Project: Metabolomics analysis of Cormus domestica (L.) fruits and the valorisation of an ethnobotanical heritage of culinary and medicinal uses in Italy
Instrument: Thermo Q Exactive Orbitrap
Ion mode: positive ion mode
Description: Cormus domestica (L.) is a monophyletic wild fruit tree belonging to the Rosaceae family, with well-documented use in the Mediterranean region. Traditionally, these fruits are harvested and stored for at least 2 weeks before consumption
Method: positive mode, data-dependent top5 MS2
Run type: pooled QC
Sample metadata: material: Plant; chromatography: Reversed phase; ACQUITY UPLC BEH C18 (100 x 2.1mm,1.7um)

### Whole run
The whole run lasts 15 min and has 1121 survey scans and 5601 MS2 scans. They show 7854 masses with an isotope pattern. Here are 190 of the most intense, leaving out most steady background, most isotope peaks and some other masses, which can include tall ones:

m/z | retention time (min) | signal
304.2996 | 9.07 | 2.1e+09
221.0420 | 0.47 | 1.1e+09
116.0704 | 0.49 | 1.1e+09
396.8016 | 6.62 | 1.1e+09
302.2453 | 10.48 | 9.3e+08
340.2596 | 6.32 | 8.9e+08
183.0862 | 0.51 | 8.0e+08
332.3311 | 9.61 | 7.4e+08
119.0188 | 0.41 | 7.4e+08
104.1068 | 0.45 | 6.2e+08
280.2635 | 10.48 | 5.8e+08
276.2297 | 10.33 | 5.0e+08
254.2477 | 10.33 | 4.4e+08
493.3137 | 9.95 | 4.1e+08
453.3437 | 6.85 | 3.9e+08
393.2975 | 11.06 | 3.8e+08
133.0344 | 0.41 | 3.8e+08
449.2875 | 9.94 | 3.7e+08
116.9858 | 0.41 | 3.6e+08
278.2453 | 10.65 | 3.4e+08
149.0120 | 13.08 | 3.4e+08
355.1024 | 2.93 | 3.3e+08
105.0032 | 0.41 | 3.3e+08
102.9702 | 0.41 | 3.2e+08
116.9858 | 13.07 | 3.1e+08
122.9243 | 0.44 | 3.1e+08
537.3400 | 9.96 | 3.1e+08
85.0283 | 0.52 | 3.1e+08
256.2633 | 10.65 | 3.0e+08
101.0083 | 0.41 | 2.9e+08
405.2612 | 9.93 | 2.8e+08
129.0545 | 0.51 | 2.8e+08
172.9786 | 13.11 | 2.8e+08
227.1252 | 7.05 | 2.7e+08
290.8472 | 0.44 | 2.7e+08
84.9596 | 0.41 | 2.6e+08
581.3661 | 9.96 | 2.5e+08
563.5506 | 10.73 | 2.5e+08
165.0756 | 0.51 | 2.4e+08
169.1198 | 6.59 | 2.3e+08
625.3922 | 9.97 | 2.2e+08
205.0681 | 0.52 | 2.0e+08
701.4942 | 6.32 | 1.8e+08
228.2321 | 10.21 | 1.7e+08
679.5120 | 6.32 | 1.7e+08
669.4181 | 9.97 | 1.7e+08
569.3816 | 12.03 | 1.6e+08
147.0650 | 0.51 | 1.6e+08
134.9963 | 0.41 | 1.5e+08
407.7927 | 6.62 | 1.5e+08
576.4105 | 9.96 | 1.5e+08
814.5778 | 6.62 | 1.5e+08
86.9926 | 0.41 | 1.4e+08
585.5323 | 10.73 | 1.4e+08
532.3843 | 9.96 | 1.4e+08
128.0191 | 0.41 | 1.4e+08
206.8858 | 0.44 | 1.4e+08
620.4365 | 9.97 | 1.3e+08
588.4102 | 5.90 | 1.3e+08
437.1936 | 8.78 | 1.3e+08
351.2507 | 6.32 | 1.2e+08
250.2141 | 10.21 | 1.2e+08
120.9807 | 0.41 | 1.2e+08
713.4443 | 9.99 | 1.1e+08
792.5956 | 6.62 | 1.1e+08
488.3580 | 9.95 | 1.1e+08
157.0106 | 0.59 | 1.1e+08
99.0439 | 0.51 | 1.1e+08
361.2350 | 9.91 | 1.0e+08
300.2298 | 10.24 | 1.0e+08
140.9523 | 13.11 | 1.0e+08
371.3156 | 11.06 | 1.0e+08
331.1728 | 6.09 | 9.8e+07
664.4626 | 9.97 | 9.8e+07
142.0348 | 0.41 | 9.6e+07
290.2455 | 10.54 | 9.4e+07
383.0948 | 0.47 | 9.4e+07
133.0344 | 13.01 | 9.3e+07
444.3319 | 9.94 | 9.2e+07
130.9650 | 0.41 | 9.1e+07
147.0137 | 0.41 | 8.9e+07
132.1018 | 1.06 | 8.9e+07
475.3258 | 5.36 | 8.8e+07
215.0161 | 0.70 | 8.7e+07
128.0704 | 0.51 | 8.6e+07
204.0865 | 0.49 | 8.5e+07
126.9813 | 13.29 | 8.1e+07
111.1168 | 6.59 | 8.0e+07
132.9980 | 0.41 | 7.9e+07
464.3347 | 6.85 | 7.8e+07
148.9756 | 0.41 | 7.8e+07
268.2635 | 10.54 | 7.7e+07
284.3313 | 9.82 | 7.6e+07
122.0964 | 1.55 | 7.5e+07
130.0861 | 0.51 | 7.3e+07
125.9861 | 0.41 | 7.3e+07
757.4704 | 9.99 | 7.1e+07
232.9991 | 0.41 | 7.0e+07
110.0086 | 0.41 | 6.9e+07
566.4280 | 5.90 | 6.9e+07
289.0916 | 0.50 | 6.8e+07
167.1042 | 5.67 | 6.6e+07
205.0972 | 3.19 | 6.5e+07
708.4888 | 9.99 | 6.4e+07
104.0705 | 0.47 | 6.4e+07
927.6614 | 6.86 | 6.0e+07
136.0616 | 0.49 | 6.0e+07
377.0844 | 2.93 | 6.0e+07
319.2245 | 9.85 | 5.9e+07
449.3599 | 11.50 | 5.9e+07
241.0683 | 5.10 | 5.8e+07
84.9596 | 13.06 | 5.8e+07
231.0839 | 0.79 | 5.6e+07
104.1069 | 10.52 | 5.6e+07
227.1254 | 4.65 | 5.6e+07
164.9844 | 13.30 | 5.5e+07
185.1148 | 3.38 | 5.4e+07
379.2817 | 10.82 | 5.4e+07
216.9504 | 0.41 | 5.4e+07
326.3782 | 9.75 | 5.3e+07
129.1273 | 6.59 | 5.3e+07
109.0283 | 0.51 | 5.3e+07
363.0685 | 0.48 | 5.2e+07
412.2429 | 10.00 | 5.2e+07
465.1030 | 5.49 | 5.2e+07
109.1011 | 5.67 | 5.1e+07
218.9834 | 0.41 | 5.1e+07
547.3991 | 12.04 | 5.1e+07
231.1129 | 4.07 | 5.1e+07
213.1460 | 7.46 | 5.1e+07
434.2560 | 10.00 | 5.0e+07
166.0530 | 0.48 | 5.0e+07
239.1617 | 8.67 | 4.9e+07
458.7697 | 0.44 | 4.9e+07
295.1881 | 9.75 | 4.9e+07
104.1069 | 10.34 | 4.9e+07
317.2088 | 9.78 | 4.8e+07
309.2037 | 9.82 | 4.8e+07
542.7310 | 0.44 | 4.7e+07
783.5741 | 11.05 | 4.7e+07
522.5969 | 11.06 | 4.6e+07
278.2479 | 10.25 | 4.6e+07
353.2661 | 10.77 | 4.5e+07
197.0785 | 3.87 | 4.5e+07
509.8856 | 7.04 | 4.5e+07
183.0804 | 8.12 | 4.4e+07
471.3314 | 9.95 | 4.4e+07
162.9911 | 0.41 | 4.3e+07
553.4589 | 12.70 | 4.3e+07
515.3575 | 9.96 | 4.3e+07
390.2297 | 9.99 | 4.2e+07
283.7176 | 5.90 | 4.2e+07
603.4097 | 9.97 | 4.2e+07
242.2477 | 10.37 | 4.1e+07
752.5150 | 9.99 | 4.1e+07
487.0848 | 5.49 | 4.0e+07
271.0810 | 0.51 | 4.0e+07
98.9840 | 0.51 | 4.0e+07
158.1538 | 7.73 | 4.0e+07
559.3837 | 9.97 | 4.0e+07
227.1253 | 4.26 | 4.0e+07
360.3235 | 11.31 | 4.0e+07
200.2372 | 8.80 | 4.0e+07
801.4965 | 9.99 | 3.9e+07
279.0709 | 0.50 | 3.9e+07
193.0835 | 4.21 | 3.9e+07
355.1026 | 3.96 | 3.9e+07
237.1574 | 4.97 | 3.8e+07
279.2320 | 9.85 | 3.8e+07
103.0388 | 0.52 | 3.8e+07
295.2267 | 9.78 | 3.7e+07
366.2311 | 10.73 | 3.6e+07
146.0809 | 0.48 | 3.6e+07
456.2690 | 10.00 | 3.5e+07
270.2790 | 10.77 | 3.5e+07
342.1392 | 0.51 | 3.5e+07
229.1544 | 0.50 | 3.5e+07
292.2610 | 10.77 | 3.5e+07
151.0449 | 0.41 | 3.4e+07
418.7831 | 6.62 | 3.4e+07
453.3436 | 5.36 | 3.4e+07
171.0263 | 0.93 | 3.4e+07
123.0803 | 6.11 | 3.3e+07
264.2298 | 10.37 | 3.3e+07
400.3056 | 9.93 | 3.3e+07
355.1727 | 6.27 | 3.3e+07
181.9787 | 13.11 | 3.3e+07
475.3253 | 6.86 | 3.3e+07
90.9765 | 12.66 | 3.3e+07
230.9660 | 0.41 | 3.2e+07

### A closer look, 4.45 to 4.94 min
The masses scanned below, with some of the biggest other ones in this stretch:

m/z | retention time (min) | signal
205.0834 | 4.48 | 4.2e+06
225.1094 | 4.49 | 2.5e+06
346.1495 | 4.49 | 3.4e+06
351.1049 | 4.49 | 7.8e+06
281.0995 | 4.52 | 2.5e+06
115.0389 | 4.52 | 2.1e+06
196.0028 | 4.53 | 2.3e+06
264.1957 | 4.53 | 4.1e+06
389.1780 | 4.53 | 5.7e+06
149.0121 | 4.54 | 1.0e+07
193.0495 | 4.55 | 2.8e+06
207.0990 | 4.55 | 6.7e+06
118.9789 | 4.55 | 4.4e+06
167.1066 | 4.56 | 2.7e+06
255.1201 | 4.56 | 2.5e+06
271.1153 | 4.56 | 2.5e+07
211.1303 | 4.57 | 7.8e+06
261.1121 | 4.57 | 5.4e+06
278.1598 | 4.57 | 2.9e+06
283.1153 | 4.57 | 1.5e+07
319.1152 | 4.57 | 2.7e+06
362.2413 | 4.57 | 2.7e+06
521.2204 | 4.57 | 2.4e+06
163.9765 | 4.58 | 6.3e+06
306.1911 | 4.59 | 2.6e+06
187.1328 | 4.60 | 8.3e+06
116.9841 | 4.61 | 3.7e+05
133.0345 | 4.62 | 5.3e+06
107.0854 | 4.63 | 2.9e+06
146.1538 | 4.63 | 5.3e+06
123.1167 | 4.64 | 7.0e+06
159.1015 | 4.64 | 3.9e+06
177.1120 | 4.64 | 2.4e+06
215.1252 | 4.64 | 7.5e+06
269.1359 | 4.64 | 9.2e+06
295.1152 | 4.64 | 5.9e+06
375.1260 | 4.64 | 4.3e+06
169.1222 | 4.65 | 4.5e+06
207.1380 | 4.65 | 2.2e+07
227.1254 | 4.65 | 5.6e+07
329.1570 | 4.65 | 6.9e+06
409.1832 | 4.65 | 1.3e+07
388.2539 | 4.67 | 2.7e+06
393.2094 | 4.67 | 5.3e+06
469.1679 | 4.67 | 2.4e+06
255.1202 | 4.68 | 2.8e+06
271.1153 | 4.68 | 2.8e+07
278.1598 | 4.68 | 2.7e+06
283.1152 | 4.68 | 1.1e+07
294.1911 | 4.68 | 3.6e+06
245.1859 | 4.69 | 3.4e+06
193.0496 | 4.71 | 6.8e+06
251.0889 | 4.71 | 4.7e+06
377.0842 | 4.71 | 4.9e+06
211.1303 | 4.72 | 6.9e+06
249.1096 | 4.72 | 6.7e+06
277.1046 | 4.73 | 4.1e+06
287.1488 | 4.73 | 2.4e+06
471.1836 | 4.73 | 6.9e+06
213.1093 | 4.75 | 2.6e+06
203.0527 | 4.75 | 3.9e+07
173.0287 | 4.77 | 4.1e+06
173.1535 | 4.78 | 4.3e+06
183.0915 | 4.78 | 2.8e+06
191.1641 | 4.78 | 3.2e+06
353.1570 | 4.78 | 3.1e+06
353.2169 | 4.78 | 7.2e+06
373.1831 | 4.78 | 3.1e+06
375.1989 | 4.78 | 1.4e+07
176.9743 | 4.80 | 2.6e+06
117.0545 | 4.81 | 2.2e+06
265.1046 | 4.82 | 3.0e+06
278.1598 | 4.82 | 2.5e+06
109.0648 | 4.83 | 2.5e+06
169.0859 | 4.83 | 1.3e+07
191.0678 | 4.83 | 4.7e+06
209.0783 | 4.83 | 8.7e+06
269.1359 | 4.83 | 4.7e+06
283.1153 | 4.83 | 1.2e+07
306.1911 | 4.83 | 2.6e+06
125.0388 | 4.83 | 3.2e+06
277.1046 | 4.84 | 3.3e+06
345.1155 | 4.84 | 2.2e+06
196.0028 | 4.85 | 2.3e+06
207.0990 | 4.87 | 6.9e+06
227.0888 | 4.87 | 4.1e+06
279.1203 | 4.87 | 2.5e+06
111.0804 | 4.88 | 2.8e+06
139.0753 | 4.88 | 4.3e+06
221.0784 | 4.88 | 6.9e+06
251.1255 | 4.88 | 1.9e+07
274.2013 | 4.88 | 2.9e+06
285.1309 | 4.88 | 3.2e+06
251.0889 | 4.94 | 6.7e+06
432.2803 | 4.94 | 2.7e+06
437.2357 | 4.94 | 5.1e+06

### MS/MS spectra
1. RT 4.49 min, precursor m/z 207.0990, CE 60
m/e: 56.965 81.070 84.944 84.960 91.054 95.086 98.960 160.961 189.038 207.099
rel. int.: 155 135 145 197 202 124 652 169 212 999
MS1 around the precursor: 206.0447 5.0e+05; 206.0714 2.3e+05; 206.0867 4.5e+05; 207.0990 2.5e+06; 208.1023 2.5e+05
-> Ion formula probably C10H16NaO3+. Some main peaks are unassigned, so the spectrum may be mixed.

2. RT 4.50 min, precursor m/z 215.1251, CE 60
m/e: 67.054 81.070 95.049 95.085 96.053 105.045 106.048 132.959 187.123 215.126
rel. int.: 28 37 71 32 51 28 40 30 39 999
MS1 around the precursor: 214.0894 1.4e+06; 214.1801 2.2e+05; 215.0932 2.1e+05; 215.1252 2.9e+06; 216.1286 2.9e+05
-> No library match. No confident formula. By mass alone: 105.045 C6H5N2+.

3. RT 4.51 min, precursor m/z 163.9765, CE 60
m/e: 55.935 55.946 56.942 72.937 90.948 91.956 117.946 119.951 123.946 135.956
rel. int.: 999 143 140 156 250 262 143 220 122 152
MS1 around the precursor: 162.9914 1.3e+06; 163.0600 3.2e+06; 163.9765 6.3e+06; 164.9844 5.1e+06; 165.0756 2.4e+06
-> Reads as inorganic or metal-containing ion.

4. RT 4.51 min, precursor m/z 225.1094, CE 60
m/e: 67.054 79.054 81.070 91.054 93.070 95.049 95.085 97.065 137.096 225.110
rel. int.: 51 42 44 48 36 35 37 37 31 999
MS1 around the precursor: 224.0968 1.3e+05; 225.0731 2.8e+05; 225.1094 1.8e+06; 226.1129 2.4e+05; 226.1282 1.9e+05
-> Likely formula C10H18O4 ([M+Na]+, ion C10H18NaO4+). A better scan would help confirm this.
Peaks: m/z 67.054 C5H7+; m/z 79.054 C6H7+; m/z 81.070 C6H9+; m/z 91.054 C7H7+; m/z 93.070 C7H9+; m/z 95.049 C6H7O+; m/z 95.085 C7H11+; m/z 97.065 C6H9O+; m/z 137.096 C9H13O+; m/z 225.110 C10H18NaO4+ (precursor)

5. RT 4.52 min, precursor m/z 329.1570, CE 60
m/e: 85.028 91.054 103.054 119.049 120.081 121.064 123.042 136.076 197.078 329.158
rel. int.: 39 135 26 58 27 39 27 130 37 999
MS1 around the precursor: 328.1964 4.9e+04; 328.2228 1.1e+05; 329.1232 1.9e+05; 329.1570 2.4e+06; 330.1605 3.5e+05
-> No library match. No confident formula. By mass alone: 136.076 C8H10NO+, 121.064 C8H9O+, 120.081 C8H10N+, 103.054 C8H7+, 91.054 C7H7+, 85.028 C4H5O2+. Often a marker: 136.076 (tyrosine immonium), 120.081 (phenylalanine immonium), 91.054 (benzyl or tropylium); isomers are possible.

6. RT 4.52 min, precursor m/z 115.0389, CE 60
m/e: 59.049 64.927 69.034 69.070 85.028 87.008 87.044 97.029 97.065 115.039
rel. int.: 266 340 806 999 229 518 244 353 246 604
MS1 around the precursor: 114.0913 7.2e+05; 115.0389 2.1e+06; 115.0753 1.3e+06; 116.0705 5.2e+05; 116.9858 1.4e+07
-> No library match. No confident formula. Losses from the precursor: H2O to 97.029, CO to 87.044, C2H4 to 87.008, CH2O2 to 69.034. By mass alone: 97.029 C5H5O2+, 87.044 C4H7O2+, 87.008 C3H3O3+, 85.028 C4H5O2+, 69.034 C4H5O+, 59.049 C3H7O+.

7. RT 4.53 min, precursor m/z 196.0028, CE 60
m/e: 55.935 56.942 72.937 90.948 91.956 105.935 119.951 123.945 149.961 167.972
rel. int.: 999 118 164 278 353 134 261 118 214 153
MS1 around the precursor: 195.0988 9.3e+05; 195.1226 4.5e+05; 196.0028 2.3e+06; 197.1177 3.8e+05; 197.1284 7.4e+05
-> Reads as inorganic or metal-containing ion.

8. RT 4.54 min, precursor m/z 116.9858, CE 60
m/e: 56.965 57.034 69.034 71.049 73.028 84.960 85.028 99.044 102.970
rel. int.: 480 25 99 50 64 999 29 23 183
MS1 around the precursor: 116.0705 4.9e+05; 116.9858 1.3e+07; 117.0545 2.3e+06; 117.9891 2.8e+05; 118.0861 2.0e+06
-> Reads as inorganic or metal-containing ion.

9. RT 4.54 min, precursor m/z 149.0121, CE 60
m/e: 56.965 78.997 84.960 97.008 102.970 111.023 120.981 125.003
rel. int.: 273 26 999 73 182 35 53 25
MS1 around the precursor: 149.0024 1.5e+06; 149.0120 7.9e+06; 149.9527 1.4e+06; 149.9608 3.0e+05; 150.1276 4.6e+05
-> Likely calcium adduct ion: CaC3H9O4+.

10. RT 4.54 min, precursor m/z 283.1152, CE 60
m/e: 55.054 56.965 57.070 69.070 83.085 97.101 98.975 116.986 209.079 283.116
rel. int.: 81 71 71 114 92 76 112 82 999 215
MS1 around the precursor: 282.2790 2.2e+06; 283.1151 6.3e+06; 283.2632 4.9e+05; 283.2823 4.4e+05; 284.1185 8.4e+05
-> Likely formula C12H20O6 ([M+Na]+, ion C12H20NaO6+).
Peaks: m/z 55.054 C4H7+; m/z 57.070 C4H9+; m/z 69.070 C5H9+; m/z 83.085 C6H11+; m/z 97.101 C7H13+; m/z 209.079 C9H14NaO4+; m/z 283.116 C12H20NaO6+ (precursor)

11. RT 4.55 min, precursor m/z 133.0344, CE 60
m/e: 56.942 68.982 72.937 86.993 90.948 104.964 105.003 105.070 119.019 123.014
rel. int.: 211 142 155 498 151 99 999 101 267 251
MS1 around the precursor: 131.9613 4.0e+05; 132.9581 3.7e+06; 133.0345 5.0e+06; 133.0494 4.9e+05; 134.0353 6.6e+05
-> Likely magnesium adduct ion: MgC3H9O4+. The spectrum may be mixed.

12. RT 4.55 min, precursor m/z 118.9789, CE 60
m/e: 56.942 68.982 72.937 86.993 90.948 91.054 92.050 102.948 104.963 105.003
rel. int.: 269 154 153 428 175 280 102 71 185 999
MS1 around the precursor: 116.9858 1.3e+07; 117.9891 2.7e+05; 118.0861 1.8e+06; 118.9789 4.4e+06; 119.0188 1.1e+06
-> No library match. No confident formula. Losses from the precursor: C2H4 to 90.948, C2H6O to 72.937.

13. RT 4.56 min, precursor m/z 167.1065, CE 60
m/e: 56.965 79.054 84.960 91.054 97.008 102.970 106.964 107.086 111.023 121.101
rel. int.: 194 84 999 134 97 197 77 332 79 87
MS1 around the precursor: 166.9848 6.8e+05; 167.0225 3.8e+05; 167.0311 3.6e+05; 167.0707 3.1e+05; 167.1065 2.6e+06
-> Ion formula probably C10H15O2+. A better scan would help confirm this. Some main peaks are unassigned, so the spectrum may be mixed. The spectrum may be mixed.

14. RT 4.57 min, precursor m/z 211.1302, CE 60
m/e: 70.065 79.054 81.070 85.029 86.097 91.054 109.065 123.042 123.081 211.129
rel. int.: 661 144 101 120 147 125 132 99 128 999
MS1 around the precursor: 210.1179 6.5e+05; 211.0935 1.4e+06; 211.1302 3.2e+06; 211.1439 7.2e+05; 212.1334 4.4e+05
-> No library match. No confident formula. By mass alone: 86.097 C5H12N+. Often a marker: 86.097 (leucine or isoleucine immonium); isomers are possible.

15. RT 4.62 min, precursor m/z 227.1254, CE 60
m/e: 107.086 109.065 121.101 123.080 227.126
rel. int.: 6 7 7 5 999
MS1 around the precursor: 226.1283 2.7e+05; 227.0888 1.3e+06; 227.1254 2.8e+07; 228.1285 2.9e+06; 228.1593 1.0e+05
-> Likely formula C10H20O4 ([M+Na]+, ion C10H20NaO4+). A better scan would help confirm this.
Peaks: m/z 107.086 C8H11+; m/z 109.065 C7H9O+; m/z 121.101 C9H13+; m/z 123.080 C8H11O+; m/z 227.126 C10H20NaO4+ (precursor)

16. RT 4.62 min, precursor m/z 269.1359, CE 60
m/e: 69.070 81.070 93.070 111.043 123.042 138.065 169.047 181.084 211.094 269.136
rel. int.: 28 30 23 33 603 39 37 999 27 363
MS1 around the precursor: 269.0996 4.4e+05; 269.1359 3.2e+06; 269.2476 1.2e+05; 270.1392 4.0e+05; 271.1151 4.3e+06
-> Ion formula probably C12H22NaO5+.
Peaks: m/z 123.042 C5H8NaO2+; m/z 181.084 C8H14NaO3+; m/z 269.136 C12H22NaO5+ (precursor)

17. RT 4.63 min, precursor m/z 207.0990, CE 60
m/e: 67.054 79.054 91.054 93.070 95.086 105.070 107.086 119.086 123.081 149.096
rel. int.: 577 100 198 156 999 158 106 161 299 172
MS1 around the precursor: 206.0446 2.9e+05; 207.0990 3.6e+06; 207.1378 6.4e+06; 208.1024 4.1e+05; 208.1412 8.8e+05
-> Ion formula probably C10H16NaO3+. A better scan would help confirm this. The spectrum may be mixed.
Peaks: m/z 67.054 C5H7+; m/z 79.054 C6H7+; m/z 91.054 C7H7+; m/z 93.070 C7H9+; m/z 95.086 C7H11+; m/z 105.070 C8H9+; m/z 107.086 C8H11+; m/z 119.086 C9H11+; m/z 123.081 C8H11O+; m/z 149.096 C10H13O+

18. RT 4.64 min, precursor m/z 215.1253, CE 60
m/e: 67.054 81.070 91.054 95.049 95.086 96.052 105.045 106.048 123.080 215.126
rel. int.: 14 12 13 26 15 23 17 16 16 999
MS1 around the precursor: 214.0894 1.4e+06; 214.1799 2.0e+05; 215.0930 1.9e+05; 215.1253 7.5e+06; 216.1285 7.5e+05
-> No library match. No confident formula. By mass alone: 105.045 C6H5N2+.

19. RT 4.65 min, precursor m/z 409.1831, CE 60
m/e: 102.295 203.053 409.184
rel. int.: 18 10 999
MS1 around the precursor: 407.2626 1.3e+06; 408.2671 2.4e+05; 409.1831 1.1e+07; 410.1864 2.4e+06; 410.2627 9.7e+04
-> The ion is C19H30NaO8+. A better scan would help confirm this.

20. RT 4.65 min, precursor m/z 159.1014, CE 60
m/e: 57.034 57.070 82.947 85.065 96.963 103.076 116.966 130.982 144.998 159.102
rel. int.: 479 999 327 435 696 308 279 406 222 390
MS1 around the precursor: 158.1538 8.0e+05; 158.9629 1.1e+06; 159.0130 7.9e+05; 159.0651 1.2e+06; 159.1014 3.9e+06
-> Likely formula C8H14O3 ([M+H]+, ion C8H15O3+).

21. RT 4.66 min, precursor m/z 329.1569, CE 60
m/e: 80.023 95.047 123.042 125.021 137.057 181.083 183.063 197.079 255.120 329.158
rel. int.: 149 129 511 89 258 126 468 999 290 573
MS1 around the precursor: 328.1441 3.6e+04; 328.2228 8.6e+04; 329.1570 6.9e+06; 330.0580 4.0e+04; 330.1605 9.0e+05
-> Likely formula C14H26O7 ([M+Na]+, ion C14H26NaO7+).
Peaks: m/z 95.047 C4H8NaO+; m/z 123.042 C5H8NaO2+; m/z 125.021 C4H6NaO3+; m/z 137.057 C6H10NaO2+; m/z 181.083 C8H14NaO3+; m/z 183.063 C7H12NaO4+; m/z 197.079 C8H14NaO4+; m/z 255.120 C11H20NaO5+; m/z 329.158 C14H26NaO7+ (precursor)

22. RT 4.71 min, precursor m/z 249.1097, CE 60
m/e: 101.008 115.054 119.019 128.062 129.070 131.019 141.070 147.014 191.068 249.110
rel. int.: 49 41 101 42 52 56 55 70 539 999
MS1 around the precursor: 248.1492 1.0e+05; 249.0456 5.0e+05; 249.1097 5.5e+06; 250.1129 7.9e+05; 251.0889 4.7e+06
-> Likely formula C12H18O4 ([M+Na]+, ion C12H18NaO4+). A better scan would help confirm this.
Structure candidates for C12H18O4 [M+Na]+, most likely first: CC(=O)CC1CCC2OC3COCC2(C3)O1 12%; CC1(C)OC2CC3CC(=O)OC3CC2(C)O1 6%; CC1(C)OC2C(O1)C1(C)CC(=O)CC2(C)O1 4%; CC1(C)OC2C=CC3OC(C)(C)OC3C2O1 3%; none of these 75%
Peaks: m/z 115.054 C9H7+; m/z 129.070 C10H9+; m/z 141.070 C11H9+; m/z 191.068 C9H12NaO3+; m/z 249.110 C12H18NaO4+ (precursor)

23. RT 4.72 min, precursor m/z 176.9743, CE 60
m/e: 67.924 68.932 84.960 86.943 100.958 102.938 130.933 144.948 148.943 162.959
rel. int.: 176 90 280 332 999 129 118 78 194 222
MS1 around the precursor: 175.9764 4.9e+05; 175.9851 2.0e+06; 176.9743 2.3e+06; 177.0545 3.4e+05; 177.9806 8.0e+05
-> Reads as inorganic or metal-containing ion.

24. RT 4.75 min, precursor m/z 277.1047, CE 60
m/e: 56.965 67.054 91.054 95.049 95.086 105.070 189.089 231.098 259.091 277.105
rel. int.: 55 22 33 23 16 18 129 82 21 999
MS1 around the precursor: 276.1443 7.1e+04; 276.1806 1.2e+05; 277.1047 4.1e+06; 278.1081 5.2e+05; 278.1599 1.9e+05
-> Likely formula C13H18O5 ([M+Na]+, ion C13H18NaO5+).
Structure candidates for C13H18O5 [M+Na]+, most likely first: CC12CCC3CCCC4CC(=O)OC(O1)C34OO2 5%; CC1OC(C)(C(=O)O)OC1C=CC=CC=CCO (in silico) 5%; none of these 90%
Peaks: m/z 67.054 C5H7+; m/z 91.054 C7H7+; m/z 95.049 C6H7O+; m/z 95.086 C7H11+; m/z 105.070 C8H9+; m/z 189.089 C10H14NaO2+; m/z 231.098 C12H16NaO3+; m/z 277.105 C13H18NaO5+ (precursor)

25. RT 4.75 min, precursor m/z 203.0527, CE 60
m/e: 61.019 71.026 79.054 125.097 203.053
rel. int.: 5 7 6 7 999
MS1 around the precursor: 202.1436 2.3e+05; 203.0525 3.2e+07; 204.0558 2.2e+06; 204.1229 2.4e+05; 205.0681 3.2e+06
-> Ion formula probably C6H12NaO6+. A better scan would help confirm this.

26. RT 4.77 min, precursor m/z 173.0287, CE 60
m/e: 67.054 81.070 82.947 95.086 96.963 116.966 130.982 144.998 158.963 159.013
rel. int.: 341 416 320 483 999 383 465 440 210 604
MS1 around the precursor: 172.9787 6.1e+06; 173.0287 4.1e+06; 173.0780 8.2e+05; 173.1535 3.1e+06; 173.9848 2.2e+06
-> Reads as inorganic or metal-containing ion. The spectrum may be mixed.

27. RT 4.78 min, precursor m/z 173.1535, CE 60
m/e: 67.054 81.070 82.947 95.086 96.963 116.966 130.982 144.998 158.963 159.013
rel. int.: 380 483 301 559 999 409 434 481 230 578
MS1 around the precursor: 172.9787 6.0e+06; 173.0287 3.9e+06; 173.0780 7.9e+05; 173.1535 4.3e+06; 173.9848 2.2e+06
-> Likely formula C10H20O2 ([M+H]+, ion C10H21O2+). Some main peaks are unassigned, so the spectrum may be mixed. The spectrum may be mixed.

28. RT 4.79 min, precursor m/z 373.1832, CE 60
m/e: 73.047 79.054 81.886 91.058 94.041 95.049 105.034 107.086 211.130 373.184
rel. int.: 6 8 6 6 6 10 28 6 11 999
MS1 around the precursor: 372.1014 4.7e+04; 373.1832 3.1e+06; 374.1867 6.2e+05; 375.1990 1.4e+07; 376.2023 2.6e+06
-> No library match. Ranked ion formulas (unconfirmed): C16H30NaO8+ 0.58. Top candidate: [M+Na]+ of C16H30O8. If C16H30NaO8+: peaks explained: 211.130 C10H20NaO3+, 107.086 C8H11+, 105.034 C7H5O+, 95.049 C6H7O+, 79.054 C6H7+. Losses from the precursor: C6H10O5 to 211.130.

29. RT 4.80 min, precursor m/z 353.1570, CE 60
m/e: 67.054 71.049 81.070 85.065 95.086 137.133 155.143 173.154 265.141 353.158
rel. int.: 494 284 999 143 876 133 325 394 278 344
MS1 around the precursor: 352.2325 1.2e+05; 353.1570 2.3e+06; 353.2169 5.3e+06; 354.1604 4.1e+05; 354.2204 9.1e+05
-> Ion formula probably C16H26NaO7+. This spectrum alone may not be enough to confirm it. The spectrum may be mixed.
Peaks: m/z 67.054 C5H7+; m/z 71.049 C4H7O+; m/z 81.070 C6H9+; m/z 85.065 C5H9O+; m/z 95.086 C7H11+; m/z 137.133 C10H17+; m/z 155.143 C10H19O+; m/z 173.154 C10H21O2+; m/z 265.141 C13H22NaO4+; m/z 353.158 C16H26NaO7+ (precursor)

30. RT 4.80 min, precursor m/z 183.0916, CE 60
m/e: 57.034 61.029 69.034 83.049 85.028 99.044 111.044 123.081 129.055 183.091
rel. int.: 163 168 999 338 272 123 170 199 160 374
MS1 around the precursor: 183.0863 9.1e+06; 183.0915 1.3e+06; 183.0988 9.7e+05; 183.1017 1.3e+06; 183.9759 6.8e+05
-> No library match. No confident formula. By mass alone: 61.029 C2H5O2+. The spectrum may be mixed.

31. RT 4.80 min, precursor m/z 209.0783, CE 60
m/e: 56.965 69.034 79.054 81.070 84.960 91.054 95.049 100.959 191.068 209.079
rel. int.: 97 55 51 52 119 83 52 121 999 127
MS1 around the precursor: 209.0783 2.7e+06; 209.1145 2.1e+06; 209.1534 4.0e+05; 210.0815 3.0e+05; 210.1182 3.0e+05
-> Ion formula probably C9H14NaO4+. The spectrum may be mixed.
Peaks: m/z 69.034 C4H5O+; m/z 79.054 C6H7+; m/z 81.070 C6H9+; m/z 91.054 C7H7+; m/z 95.049 C6H7O+; m/z 191.068 C9H12NaO3+; m/z 209.079 C9H14NaO4+ (precursor)

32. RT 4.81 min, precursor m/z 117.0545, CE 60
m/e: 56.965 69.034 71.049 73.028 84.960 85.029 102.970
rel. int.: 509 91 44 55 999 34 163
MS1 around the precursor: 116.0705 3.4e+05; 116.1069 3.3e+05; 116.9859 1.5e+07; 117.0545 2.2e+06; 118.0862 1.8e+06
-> The ion is C5H9O3+. A better scan would help confirm this. Some main peaks are unassigned, so the spectrum may be mixed. The spectrum may be mixed.

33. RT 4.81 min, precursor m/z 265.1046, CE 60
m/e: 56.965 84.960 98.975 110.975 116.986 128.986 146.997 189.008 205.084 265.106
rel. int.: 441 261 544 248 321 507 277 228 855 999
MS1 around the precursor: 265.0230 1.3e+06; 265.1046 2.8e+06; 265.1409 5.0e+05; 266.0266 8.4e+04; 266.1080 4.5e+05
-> Ion formula probably C12H18NaO5+. Another ion of the same compound would help confirm this. Some main peaks are unassigned, so the spectrum may be mixed.

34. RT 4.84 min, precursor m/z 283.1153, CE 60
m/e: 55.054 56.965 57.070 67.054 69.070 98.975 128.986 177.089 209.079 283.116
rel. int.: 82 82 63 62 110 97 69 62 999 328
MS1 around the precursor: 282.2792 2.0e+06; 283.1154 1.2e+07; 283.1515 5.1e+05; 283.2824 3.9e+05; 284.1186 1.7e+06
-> Likely formula C12H20O6 ([M+Na]+, ion C12H20NaO6+).
Peaks: m/z 55.054 C4H7+; m/z 57.070 C4H9+; m/z 67.054 C5H7+; m/z 69.070 C5H9+; m/z 177.089 C9H14NaO2+; m/z 209.079 C9H14NaO4+; m/z 283.116 C12H20NaO6+ (precursor)

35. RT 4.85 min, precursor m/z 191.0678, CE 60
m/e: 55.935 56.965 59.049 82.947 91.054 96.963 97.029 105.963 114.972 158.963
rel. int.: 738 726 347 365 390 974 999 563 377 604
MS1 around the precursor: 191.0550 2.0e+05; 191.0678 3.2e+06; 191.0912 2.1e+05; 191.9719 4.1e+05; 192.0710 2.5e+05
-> The ion is C9H12NaO3+. Another ion of the same compound would help confirm this. Some main peaks are unassigned, so the spectrum may be mixed.

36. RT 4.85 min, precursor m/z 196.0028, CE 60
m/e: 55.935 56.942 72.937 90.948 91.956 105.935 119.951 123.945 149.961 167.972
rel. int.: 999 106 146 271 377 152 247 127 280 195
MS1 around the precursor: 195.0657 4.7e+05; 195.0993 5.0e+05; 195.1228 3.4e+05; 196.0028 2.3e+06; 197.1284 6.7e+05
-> Reads as inorganic or metal-containing ion.

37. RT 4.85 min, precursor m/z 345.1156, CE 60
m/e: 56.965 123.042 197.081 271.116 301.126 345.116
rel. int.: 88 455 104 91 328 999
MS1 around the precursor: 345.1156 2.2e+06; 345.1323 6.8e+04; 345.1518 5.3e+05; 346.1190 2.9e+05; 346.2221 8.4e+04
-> Likely formula C13H22O9 ([M+Na]+, ion C13H22NaO9+). A better scan would help confirm this.
Peaks: m/z 123.042 C5H8NaO2+; m/z 197.081 C10H13O4+; m/z 301.126 C12H22NaO7+; m/z 345.116 C13H22NaO9+ (precursor)

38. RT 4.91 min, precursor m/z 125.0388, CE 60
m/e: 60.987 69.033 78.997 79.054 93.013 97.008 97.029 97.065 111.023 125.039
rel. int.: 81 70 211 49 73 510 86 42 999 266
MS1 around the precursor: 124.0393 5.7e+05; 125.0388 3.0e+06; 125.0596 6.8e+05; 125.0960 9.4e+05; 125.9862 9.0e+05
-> Likely aluminium adduct ion: AlC2H10O4+.

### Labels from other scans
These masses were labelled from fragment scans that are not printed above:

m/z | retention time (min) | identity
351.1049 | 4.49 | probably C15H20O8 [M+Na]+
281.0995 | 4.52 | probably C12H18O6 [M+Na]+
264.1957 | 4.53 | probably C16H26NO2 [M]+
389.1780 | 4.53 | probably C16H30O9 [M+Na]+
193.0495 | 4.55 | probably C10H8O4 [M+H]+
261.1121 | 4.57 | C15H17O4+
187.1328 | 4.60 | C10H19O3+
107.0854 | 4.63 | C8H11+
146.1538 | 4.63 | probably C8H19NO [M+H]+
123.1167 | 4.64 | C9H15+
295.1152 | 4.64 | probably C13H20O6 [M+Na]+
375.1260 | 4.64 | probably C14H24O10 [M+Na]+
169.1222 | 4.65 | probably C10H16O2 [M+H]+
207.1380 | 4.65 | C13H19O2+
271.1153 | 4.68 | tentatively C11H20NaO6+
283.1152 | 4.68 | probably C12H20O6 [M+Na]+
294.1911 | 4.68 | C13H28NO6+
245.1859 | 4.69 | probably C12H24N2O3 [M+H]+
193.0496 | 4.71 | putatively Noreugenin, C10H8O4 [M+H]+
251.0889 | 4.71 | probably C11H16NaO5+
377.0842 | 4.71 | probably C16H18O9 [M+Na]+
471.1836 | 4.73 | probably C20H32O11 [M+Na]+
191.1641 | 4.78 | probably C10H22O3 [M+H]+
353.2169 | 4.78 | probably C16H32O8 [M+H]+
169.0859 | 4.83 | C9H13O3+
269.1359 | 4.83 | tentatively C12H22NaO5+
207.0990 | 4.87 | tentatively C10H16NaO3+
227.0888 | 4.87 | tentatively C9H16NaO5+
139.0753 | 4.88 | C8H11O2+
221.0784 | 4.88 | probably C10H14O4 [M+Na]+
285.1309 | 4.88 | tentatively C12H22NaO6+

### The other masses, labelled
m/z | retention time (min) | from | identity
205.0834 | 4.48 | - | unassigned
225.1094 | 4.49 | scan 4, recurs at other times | probably C10H18O4 [M+Na]+ (perhaps background, or a peak's tail)
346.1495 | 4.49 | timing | probably [M+NH4]+ of the molecule that gives 351.1049 (C15H20O8)
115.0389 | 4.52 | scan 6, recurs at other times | unassigned (perhaps background, or a peak's tail)
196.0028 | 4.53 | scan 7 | probably an inorganic or metal-containing ion
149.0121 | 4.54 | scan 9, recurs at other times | probably a calcium adduct ion (perhaps background, or a peak's tail)
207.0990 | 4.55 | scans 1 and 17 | tentatively C10H16NaO3+ (the spectrum may be mixed)
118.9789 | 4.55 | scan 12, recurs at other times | unassigned (perhaps background, or a peak's tail)
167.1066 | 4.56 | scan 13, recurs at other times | tentatively C10H15O2+ (the spectrum may be mixed) (perhaps background, or a peak's tail)
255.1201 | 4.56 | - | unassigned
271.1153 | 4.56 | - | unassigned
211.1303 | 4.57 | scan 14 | unassigned
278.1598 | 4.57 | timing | probably [M+NH4]+ of the molecule that gives 283.1153 (C12H20O6)
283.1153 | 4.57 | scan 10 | probably C12H20O6 [M+Na]+
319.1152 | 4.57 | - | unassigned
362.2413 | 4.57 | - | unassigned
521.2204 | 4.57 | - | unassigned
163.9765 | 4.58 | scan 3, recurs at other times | probably an inorganic or metal-containing ion (perhaps background, or a peak's tail)
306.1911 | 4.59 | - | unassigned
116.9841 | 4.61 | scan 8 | probably an inorganic or metal-containing ion
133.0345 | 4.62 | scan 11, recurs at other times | probably a magnesium adduct ion (perhaps background, or a peak's tail)
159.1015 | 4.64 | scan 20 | probably C8H14O3 [M+H]+
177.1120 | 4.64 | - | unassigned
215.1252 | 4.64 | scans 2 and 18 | unassigned
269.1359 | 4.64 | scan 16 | tentatively C12H22NaO5+
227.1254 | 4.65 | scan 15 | probably C10H20O4 [M+Na]+
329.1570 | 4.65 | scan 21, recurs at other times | probably C14H26O7 [M+Na]+ (perhaps background, or a peak's tail)
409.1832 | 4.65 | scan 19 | probably C19H30NaO8+
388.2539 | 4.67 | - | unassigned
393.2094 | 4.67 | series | probably a PEG-type polymer or detergent, in a series with steps of C2H4O
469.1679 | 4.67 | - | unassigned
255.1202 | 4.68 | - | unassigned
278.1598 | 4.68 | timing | probably [M+NH4]+ of the molecule that gives 283.1152 (C12H20O6)
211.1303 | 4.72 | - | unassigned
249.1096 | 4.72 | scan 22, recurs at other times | probably C12H18O4 [M+Na]+ (perhaps background, or a peak's tail)
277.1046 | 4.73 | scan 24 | probably C13H18O5 [M+Na]+
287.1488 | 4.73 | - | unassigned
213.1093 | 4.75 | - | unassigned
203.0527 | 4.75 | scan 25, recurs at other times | tentatively C6H12NaO6+ (perhaps background, or a peak's tail)
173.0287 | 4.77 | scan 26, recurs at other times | probably an inorganic or metal-containing ion (perhaps background, or a peak's tail)
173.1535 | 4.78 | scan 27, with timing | probably [M+H-H2O]+ of the molecule that gives 191.1641 (C10H22O3)
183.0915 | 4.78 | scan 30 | unassigned
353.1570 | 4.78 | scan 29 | tentatively C16H26NaO7+ (the spectrum may be mixed)
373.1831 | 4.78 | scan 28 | unassigned
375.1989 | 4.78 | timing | probably [M+Na]+ of the molecule that gives 353.2169 (C16H32O8)
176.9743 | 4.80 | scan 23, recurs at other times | probably an inorganic or metal-containing ion (perhaps background, or a peak's tail)
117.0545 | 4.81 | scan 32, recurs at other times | probably C5H9O3+ (the spectrum may be mixed) (perhaps background, or a peak's tail)
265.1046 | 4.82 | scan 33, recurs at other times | tentatively C12H18NaO5+ (the spectrum may be mixed) (perhaps background, or a peak's tail)
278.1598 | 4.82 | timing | probably [M+NH4]+ of the molecule that gives 283.1153 (C12H20O6)
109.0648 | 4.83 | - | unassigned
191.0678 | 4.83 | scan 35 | probably C9H12NaO3+ (the spectrum may be mixed)
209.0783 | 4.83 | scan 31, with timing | C9H14NaO4+, probably an in-source fragment of the molecule that gives 283.1153 (C12H20O6)
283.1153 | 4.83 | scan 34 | probably C12H20O6 [M+Na]+
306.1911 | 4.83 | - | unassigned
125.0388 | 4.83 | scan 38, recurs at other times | probably an aluminium adduct ion (perhaps background, or a peak's tail)
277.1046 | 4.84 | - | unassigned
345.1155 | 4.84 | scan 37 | probably C13H22O9 [M+Na]+
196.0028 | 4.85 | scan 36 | probably an inorganic or metal-containing ion
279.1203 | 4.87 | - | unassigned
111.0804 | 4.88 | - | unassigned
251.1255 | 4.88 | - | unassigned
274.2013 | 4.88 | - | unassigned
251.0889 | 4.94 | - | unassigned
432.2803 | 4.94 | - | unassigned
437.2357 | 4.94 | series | probably a PEG-type polymer or detergent, in a series with steps of C2H4O

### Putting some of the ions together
- At 4.49 min, 2 masses probably come from one molecule, C15H20O8: 351.1049 [M+Na]+ and 346.1495 [M+NH4]+.
- At 4.57 min, 2 masses probably come from one molecule, C12H20O6: 283.1153 [M+Na]+ and 278.1598 [M+NH4]+.
- At 4.68 min, 2 masses probably come from one molecule, C12H20O6: 283.1152 [M+Na]+ and 278.1598 [M+NH4]+.
- At 4.78 min, 2 masses probably come from one molecule, C16H32O8: 353.2169 [M+H]+ and 375.1989 [M+Na]+.
- At 4.78 min, 2 masses probably come from one molecule, C10H22O3: 191.1641 [M+H]+ and 173.1535 [M+H-H2O]+.
- At 4.83 min, 3 masses probably come from one molecule, C12H20O6: 283.1153 [M+Na]+, 278.1598 [M+NH4]+ and 209.0783 fragment.